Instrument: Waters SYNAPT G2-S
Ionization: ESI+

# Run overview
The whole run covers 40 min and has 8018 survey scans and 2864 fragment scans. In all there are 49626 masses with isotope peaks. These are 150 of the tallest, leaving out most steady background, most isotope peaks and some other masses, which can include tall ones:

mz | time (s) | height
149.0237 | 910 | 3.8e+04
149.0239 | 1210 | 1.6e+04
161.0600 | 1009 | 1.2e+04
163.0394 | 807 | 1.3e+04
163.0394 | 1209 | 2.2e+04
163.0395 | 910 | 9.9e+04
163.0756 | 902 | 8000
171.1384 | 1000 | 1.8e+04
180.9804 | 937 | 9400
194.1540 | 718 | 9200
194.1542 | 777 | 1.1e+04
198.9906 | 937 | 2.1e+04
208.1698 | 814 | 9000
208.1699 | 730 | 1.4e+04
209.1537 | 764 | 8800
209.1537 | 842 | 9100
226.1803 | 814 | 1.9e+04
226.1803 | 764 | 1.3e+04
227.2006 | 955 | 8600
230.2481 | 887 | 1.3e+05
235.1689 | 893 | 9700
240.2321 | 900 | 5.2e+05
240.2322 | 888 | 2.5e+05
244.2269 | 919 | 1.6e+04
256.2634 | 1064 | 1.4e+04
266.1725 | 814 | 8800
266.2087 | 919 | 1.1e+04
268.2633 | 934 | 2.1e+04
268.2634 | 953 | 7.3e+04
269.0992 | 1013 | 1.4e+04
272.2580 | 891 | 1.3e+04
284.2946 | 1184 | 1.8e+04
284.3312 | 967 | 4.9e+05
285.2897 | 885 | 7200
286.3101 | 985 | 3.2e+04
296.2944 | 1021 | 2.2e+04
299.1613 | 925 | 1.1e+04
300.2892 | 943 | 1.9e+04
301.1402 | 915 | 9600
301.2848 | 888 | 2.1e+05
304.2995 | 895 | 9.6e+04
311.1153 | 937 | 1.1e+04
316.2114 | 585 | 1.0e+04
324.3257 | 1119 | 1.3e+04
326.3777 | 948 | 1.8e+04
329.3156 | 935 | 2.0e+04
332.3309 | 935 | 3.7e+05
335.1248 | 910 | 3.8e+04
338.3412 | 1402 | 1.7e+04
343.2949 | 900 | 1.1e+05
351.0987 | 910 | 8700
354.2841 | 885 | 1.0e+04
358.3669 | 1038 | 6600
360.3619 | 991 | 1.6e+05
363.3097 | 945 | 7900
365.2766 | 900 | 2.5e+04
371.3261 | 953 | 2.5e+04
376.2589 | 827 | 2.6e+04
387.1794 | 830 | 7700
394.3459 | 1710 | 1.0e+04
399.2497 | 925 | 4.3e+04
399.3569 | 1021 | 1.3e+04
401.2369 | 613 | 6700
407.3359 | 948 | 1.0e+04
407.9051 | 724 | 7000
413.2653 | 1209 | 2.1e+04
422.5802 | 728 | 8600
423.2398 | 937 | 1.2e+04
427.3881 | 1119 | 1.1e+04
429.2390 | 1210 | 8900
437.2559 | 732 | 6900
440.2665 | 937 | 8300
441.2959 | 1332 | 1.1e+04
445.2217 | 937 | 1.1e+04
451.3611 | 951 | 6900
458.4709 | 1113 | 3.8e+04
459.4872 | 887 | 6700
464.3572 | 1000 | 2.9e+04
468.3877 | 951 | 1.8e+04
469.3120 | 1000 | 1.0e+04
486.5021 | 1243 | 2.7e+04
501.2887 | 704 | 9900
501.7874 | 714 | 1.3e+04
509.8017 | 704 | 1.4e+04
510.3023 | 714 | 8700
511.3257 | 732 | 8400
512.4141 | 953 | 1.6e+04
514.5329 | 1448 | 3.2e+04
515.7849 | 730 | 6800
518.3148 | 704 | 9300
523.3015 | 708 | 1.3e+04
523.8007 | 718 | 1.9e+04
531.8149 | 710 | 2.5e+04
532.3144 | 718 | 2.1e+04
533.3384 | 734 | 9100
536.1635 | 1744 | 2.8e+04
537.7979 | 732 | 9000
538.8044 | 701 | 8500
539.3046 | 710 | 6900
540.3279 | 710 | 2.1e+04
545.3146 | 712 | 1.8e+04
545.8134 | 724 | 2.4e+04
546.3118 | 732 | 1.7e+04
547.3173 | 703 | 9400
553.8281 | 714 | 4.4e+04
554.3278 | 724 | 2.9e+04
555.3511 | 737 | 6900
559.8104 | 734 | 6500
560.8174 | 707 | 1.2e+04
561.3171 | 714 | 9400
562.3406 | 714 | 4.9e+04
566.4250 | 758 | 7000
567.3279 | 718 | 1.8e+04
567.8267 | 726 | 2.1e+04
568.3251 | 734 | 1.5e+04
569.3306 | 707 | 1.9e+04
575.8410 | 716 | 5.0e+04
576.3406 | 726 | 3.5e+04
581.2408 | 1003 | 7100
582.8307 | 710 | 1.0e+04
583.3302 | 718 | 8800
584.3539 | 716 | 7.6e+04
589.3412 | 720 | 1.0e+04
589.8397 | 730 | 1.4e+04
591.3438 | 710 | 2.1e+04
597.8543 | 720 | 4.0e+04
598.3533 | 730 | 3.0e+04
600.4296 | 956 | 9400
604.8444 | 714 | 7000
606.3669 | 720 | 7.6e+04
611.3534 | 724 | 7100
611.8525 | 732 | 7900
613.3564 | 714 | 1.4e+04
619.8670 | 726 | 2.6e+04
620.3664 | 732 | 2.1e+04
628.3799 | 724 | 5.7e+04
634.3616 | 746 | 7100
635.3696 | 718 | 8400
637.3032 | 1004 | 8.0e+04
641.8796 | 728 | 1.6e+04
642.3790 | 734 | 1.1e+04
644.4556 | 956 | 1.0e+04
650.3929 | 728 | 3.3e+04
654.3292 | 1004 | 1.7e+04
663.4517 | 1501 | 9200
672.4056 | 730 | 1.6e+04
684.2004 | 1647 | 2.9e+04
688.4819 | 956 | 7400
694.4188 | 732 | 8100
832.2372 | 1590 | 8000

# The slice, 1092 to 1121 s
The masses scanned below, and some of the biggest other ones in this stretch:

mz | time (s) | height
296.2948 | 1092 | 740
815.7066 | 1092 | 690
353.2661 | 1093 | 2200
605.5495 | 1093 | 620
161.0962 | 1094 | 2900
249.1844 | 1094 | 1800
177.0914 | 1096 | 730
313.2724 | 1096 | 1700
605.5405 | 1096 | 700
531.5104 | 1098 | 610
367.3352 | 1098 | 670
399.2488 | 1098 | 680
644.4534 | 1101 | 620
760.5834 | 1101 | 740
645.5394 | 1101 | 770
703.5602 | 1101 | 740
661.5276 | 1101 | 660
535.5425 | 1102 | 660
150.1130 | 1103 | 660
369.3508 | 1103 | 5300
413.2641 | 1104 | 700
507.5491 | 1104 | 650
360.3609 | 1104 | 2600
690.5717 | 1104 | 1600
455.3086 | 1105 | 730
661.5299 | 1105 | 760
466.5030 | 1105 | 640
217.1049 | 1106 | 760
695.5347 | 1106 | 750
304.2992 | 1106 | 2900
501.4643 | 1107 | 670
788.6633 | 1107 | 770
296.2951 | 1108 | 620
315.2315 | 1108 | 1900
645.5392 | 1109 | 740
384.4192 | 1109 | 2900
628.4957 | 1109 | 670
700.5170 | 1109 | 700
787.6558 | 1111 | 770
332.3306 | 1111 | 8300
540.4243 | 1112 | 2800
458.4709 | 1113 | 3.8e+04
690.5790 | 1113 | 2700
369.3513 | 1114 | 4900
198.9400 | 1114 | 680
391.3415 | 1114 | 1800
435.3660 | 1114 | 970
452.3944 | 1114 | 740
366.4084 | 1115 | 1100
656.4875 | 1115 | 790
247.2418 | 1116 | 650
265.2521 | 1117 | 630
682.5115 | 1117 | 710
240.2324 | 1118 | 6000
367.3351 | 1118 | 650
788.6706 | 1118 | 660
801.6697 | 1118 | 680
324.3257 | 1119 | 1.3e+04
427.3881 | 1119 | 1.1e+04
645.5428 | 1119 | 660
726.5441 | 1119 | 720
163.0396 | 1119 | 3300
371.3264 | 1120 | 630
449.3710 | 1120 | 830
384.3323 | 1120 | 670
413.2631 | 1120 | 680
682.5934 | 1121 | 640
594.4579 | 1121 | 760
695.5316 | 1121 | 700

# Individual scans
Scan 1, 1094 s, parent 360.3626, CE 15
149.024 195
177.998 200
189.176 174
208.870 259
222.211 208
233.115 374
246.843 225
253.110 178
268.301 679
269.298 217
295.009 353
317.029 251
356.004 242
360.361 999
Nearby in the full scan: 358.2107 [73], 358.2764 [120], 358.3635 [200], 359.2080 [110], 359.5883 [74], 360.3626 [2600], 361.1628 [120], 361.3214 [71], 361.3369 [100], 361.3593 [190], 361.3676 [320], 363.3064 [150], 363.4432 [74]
[M]+ of C25H46N; a weak lead is Cetalkonium, CCCCCCCCCCCCCCCC[N+](C)(C)Cc1ccccc1 or something close to it. Much of the strong signal is not assigned to this ion.

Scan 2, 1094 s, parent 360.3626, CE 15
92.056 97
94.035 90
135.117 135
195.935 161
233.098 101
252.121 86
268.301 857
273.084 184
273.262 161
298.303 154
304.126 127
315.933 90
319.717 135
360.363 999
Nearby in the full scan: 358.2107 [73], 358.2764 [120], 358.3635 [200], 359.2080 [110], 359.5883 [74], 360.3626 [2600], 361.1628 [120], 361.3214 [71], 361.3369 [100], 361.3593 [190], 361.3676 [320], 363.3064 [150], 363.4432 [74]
[M]+ of C25H46N; a weak lead is Cetalkonium, CCCCCCCCCCCCCCCC[N+](C)(C)Cc1ccccc1 or something close to it.

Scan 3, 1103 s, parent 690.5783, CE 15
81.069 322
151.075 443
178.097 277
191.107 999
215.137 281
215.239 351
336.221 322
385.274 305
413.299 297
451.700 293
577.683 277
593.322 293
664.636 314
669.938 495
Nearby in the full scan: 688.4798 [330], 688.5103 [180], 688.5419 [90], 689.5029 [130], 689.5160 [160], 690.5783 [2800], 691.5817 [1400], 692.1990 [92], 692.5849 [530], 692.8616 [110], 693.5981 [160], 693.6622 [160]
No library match. No formula scored well.

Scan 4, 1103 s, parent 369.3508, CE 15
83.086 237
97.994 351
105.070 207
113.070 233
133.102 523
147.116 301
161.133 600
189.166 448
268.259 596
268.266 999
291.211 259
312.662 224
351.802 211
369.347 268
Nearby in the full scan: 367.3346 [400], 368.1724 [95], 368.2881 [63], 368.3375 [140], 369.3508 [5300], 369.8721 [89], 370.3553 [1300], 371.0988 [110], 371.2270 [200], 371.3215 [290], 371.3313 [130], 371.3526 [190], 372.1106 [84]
Tentative composition C27H45+. The call may need more than this one scan. Much of the strong signal is not assigned to this ion.

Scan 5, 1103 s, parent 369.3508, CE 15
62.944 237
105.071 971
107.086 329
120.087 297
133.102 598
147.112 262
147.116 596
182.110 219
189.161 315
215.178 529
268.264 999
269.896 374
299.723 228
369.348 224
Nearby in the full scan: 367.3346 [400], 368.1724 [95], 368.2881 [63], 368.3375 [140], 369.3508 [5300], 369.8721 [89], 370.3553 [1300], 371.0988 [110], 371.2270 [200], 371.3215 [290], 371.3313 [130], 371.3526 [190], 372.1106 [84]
Tentative composition C27H45+. The call may need more than this one scan. Much of the strong signal is not assigned to this ion.

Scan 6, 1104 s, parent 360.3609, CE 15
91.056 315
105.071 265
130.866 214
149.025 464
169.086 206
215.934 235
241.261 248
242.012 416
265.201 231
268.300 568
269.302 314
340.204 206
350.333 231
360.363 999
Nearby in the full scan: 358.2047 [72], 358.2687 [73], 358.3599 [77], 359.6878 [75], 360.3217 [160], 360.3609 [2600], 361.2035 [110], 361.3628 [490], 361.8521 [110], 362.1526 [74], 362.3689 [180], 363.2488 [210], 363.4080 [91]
Tentative composition C25H46N+. Much of the strong signal is not assigned to this ion.

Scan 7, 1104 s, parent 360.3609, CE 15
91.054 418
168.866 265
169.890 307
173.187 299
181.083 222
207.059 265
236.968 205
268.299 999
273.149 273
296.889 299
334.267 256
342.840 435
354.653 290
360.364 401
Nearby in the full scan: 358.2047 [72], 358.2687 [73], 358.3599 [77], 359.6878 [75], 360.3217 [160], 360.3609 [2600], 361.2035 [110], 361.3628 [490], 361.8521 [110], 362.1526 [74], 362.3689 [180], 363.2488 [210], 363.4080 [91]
[M]+ of C25H46N; a weak lead is Cetalkonium, CCCCCCCCCCCCCCCC[N+](C)(C)Cc1ccccc1 or something close to it. Much of the strong signal is not assigned to this ion.

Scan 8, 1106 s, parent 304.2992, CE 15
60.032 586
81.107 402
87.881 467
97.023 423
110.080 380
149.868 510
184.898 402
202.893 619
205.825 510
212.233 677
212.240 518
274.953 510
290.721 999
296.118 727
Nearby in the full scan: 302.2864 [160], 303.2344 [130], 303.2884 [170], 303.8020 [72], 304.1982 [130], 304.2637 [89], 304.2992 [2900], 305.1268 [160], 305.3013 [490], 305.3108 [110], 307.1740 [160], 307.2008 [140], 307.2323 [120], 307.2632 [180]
Tentative composition C21H38N+. Much of the strong signal is not assigned to this ion.

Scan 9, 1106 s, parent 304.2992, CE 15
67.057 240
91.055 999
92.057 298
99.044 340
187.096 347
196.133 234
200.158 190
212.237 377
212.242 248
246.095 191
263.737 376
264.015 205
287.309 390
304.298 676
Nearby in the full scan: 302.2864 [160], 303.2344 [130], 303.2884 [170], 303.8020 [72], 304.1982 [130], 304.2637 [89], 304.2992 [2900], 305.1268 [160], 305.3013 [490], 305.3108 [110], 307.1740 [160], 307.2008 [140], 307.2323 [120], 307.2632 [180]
[M]+ of C21H38N; a weak lead is Benzododecinium, CCCCCCCCCCCC[N+](C)(C)Cc1ccccc1 or something close to it. Much of the strong signal is not assigned to this ion.

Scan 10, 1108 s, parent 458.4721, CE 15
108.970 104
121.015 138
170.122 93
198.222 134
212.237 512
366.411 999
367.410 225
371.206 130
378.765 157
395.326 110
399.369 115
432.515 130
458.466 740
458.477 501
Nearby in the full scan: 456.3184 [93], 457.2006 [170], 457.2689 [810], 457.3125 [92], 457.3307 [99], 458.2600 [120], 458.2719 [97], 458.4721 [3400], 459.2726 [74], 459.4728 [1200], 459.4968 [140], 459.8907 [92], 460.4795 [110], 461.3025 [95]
Likely formula C32H60N ([M]+, ion C32H60N+).
Peak formulas, by exact mass:
198.222 C13H28N+
212.237 C14H30N+
366.411 C25H52N+ loss of C7H8
458.466 C32H60N+ precursor
Ranked candidates for C32H60N [M]+:
benzyl-didodecyl-methylazanium, CCCCCCCCCCCC[N+](C)(CCCCCCCCCCCC)Cc1ccccc1, p=45%
something else, p=55%

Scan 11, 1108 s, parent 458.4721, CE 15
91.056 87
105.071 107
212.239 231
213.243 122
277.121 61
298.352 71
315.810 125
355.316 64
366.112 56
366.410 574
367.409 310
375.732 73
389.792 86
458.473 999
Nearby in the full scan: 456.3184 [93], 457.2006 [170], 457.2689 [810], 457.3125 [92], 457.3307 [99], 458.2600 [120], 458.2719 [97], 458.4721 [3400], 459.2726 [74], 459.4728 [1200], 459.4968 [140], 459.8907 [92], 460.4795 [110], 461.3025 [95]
Likely formula C32H60N ([M]+, ion C32H60N+).

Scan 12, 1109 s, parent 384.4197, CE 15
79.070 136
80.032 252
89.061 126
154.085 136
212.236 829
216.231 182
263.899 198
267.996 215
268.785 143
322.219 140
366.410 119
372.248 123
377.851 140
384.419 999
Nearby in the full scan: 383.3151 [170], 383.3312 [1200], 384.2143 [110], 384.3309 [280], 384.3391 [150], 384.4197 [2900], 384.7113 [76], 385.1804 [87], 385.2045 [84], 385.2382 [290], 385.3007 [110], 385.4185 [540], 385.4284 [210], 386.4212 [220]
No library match. No formula scored well. Precursor loses H2O to 366.410. Small ions: 89.061 C4H9O2+.

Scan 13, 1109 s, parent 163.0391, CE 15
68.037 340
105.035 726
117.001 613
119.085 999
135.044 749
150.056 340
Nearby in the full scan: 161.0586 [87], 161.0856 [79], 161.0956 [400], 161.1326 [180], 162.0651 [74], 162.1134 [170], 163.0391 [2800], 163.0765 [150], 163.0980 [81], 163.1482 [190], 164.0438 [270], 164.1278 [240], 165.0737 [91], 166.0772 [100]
The ion is C9H7O3+. This scan alone may not settle the call. Much of the strong signal is not assigned to this ion.

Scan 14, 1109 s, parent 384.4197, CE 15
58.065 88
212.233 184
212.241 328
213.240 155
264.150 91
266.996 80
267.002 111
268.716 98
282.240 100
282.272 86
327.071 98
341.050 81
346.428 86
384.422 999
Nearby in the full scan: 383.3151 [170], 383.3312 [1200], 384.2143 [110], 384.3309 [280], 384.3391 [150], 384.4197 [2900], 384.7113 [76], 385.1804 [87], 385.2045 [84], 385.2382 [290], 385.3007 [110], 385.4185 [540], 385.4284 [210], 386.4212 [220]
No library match. No formula scored well. Small ions: 58.065 C3H8N+.

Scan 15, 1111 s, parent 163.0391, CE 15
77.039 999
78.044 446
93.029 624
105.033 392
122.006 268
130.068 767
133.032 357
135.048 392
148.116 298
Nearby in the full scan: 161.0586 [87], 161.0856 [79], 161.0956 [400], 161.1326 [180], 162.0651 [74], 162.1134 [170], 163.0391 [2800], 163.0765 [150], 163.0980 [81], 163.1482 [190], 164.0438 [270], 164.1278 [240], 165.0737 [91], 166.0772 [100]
The ion is C9H7O3+. Much of the strong signal is not assigned to this ion.

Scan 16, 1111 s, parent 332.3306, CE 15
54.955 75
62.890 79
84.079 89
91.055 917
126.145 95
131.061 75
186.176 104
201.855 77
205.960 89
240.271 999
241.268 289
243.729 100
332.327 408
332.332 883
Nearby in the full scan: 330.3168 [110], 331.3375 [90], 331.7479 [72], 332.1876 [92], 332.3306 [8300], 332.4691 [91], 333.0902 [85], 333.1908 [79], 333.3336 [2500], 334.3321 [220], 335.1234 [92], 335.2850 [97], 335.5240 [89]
Tentative composition C23H42N+.

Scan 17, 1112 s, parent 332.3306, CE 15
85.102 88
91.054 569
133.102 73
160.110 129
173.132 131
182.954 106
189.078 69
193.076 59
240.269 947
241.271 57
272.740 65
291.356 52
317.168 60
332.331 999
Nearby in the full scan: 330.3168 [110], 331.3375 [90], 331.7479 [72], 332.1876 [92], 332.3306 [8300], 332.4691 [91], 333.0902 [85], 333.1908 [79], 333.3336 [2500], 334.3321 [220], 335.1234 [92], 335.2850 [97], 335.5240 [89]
[M]+ of C23H42N; a weak lead is Benzyl-dimethyl-tetradecylammonium, CCCCCCCCCCCCCC[N+](C)(C)Cc1ccccc1 or something close to it. This scan alone may not settle the call.
Peak formulas, by exact mass:
85.102 C6H13+
91.054 C7H7+
133.102 C10H13+
173.132 C13H17+
240.269 C16H34N+ loss of C7H8
332.331 C23H42N+ precursor

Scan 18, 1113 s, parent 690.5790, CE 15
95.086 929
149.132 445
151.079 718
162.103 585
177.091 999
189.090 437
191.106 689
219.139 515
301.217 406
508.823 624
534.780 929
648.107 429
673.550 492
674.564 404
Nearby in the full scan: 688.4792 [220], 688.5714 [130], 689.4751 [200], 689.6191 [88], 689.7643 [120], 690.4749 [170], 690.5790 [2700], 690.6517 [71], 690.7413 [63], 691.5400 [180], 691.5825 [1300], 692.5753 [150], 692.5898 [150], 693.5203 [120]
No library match. No formula scored well. Precursor loses NH3 to 673.550. Small ions: 95.086 C7H11+.

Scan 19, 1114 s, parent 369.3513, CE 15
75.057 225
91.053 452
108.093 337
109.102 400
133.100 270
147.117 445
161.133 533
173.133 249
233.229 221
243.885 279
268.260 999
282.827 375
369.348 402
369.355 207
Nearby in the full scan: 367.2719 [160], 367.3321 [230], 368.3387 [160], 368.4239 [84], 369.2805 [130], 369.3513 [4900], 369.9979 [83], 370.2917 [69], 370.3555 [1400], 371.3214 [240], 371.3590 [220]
Tentative composition C27H45+. The call may need more than this one scan. Much of the strong signal is not assigned to this ion.

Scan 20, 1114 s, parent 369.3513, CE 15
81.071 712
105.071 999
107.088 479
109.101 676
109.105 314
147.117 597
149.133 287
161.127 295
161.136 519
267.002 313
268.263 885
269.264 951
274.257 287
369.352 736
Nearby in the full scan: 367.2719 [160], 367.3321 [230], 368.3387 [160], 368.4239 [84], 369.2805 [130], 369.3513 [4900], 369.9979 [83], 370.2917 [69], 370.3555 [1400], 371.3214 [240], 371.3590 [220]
Tentative composition C27H45+. Much of the strong signal is not assigned to this ion.

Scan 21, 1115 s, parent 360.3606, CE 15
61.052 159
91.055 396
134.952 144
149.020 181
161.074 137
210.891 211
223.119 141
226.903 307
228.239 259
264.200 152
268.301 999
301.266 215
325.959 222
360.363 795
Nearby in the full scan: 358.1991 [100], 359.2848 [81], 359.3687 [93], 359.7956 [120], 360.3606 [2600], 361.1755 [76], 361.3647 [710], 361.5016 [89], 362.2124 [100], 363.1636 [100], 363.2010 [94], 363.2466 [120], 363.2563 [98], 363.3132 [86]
[M]+ of C25H46N; a weak lead is Cetalkonium, CCCCCCCCCCCCCCCC[N+](C)(C)Cc1ccccc1 or something close to it. Much of the strong signal is not assigned to this ion.

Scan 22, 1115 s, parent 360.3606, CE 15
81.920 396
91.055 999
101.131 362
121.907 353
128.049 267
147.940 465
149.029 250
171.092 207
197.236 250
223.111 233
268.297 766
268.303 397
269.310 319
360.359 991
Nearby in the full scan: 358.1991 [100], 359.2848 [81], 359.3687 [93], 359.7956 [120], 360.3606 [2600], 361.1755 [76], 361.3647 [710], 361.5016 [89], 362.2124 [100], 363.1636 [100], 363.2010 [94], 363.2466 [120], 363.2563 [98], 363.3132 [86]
[M]+ of C25H46N; a weak lead is Cetalkonium, CCCCCCCCCCCCCCCC[N+](C)(C)Cc1ccccc1 or something close to it.

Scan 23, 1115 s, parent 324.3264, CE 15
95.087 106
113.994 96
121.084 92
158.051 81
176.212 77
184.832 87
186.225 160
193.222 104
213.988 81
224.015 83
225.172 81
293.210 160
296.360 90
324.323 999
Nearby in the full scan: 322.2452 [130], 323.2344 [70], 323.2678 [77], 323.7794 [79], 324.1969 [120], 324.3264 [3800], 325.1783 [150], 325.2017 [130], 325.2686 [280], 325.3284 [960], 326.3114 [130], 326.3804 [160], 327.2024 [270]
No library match. No formula scored well. Small ions: 121.084 C5H13O3+, 95.087 C7H11+.

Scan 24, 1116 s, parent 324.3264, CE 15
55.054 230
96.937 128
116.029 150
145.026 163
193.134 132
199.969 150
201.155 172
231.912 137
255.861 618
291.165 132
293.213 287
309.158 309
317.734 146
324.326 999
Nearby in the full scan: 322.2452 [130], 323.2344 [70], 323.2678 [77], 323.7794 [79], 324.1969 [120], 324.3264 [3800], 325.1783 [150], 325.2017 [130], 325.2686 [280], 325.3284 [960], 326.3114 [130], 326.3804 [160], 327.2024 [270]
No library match. No formula scored well. Small ions: 55.054 C4H7+.

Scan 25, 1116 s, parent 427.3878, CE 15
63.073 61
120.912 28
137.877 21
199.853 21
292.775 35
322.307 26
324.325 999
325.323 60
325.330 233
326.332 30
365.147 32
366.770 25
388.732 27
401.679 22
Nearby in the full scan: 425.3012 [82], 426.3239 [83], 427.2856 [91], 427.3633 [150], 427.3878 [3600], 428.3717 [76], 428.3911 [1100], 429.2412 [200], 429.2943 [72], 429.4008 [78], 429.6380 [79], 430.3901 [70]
[M+H]+ of C25H50N2O3; a weak lead is carboxymethyl-dimethyl-[3-(octadecanoylamino)propyl]azanium, CCCCCCCCCCCCCCCCCC(=O)NCCC[N+](C)(C)CC(=O)[O-] or something close to it. This scan alone may not settle the call.
Peak formulas, by exact mass:
324.325 C21H42NO+
325.323 C20H41N2O+

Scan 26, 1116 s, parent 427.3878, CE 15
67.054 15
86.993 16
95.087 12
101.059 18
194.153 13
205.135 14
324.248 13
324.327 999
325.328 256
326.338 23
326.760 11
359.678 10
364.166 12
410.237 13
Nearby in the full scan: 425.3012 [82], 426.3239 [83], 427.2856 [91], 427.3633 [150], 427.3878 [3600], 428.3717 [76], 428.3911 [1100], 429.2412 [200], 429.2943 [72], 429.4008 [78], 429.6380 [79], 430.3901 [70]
[M+H]+ of C25H50N2O3; a weak lead is carboxymethyl-dimethyl-[3-(octadecanoylamino)propyl]azanium, CCCCCCCCCCCCCCCCCC(=O)NCCC[N+](C)(C)CC(=O)[O-] or something close to it.
Peak formulas, by exact mass:
324.327 C21H42NO+

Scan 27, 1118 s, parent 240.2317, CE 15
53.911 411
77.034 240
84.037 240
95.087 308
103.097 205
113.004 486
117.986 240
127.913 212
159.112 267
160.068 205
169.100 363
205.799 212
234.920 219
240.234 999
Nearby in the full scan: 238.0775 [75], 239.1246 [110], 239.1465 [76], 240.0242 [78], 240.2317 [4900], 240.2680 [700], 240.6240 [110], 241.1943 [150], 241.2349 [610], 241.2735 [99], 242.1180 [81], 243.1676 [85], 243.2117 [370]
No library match. No formula scored well. Small ions: 95.087 C7H11+.

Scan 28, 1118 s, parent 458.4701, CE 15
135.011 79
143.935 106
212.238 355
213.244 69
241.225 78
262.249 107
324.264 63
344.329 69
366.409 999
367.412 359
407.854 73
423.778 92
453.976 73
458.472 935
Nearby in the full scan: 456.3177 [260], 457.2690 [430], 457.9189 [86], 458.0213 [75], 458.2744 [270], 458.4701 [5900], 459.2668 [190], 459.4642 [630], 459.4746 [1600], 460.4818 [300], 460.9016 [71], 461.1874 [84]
[M]+ of C32H60N; a weak lead is benzyl-didodecyl-methylazanium, CCCCCCCCCCCC[N+](C)(CCCCCCCCCCCC)Cc1ccccc1 or something close to it. Likely class: Benzene and substituted derivatives.
Peak formulas, by exact mass:
212.238 C14H30N+
262.249 C18H32N+
344.329 C24H42N+
366.409 C25H52N+ loss of C7H8
458.472 C32H60N+ precursor

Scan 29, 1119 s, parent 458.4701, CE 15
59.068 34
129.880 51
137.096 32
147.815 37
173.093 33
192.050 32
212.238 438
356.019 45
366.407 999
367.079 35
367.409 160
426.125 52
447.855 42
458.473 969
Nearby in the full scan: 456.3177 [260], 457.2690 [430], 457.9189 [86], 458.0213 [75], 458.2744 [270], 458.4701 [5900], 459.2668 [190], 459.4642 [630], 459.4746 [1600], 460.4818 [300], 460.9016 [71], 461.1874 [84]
Tentative composition C32H60N+. This scan alone may not settle the call.
Peak formulas, by exact mass:
212.238 C14H30N+
366.407 C25H52N+ loss of C7H8
458.473 C32H60N+ precursor
Ranked candidates for C32H60N [M]+:
benzyl-didodecyl-methylazanium, CCCCCCCCCCCC[N+](C)(CCCCCCCCCCCC)Cc1ccccc1, p=32%
something else, p=68%

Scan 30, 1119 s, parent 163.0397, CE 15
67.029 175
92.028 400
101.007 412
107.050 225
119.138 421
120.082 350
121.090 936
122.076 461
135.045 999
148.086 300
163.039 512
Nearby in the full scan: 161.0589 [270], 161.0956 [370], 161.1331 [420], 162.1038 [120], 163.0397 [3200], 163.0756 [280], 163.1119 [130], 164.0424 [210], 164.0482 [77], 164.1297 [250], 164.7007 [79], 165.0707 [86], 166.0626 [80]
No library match. No formula scored well. Precursor loses CO to 135.045. Small ions: 67.029 C3H3N2+.

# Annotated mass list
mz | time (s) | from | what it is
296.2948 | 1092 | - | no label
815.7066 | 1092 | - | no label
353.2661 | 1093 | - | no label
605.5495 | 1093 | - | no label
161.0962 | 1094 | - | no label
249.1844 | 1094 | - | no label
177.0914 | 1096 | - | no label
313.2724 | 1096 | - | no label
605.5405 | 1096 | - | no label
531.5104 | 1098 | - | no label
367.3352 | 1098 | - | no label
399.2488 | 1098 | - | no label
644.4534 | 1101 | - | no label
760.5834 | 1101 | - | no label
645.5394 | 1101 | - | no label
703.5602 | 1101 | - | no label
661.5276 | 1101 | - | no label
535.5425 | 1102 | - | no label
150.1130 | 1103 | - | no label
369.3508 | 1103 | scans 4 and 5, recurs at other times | tentatively C27H45+ (the spectrum may be mixed) (perhaps background, or a peak's tail)
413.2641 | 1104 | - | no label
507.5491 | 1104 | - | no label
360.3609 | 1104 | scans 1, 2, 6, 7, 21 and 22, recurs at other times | tentatively Cetalkonium or an isomer, C25H46N [M]+ (the spectrum may be mixed), usually a lab contaminant (perhaps background, or a peak's tail)
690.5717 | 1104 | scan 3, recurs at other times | no label (perhaps background, or a peak's tail)
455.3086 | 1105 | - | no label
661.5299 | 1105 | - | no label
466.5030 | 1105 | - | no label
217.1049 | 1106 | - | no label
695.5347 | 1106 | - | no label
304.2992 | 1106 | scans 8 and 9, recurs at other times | tentatively Benzododecinium or an isomer, C21H38N [M]+ (the spectrum may be mixed), usually a lab contaminant (perhaps background, or a peak's tail)
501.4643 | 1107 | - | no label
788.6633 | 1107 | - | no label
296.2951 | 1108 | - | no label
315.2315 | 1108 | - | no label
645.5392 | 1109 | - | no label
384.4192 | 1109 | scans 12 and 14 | no label
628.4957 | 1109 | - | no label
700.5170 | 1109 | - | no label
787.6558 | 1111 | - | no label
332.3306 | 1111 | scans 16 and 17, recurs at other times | tentatively Benzyl-dimethyl-tetradecylammonium or an isomer, C23H42N [M]+, usually a lab contaminant (perhaps background, or a peak's tail)
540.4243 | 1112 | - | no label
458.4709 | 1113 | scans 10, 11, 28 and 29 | tentatively benzyl-didodecyl-methylazanium or an isomer, C32H60N [M]+, usually a lab contaminant
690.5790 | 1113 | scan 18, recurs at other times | no label (perhaps background, or a peak's tail)
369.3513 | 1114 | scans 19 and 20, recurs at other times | tentatively C27H45+ (the spectrum may be mixed) (perhaps background, or a peak's tail)
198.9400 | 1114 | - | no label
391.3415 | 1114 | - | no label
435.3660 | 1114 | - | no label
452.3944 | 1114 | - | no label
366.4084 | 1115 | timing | probably an in-source fragment of the molecule that gives 458.4709 (tentatively benzyl-didodecyl-methylazanium or an isomer), usually a lab contaminant
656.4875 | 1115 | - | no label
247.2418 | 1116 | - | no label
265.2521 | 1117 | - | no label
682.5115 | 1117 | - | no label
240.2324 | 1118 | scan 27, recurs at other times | no label (perhaps background, or a peak's tail)
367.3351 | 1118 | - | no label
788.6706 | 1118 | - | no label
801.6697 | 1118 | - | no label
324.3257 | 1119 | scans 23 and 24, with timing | probably an in-source fragment of the molecule that gives 427.3881 (C25H50N2O3), usually a lab contaminant
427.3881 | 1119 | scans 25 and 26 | tentatively carboxymethyl-dimethyl-[3-(octadecanoylamino)propyl]azanium or an isomer, C25H50N2O3 [M+H]+, usually a lab contaminant
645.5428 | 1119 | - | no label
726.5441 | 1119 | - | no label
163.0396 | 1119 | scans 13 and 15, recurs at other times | probably C9H7O3+ (the spectrum may be mixed) (perhaps background, or a peak's tail)
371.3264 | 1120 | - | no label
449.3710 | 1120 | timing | probably [M+Na]+ of the molecule that gives 427.3881 (C25H50N2O3), usually a lab contaminant
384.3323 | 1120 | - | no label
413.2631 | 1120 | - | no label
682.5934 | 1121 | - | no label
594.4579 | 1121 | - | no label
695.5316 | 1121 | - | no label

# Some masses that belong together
- At 1113 s, 2 masses probably come from one molecule, tentatively benzyl-didodecyl-methylazanium or an isomer (C32H60N), usually a lab contaminant: 458.4709 [M]+ and 366.4084 fragment.
- At 1119 s, 3 masses probably come from one molecule, tentatively carboxymethyl-dimethyl-[3-(octadecanoylamino)propyl]azanium or an isomer (C25H50N2O3), usually a lab contaminant: 427.3881 [M+H]+, 449.3710 [M+Na]+ and 324.3257 fragment.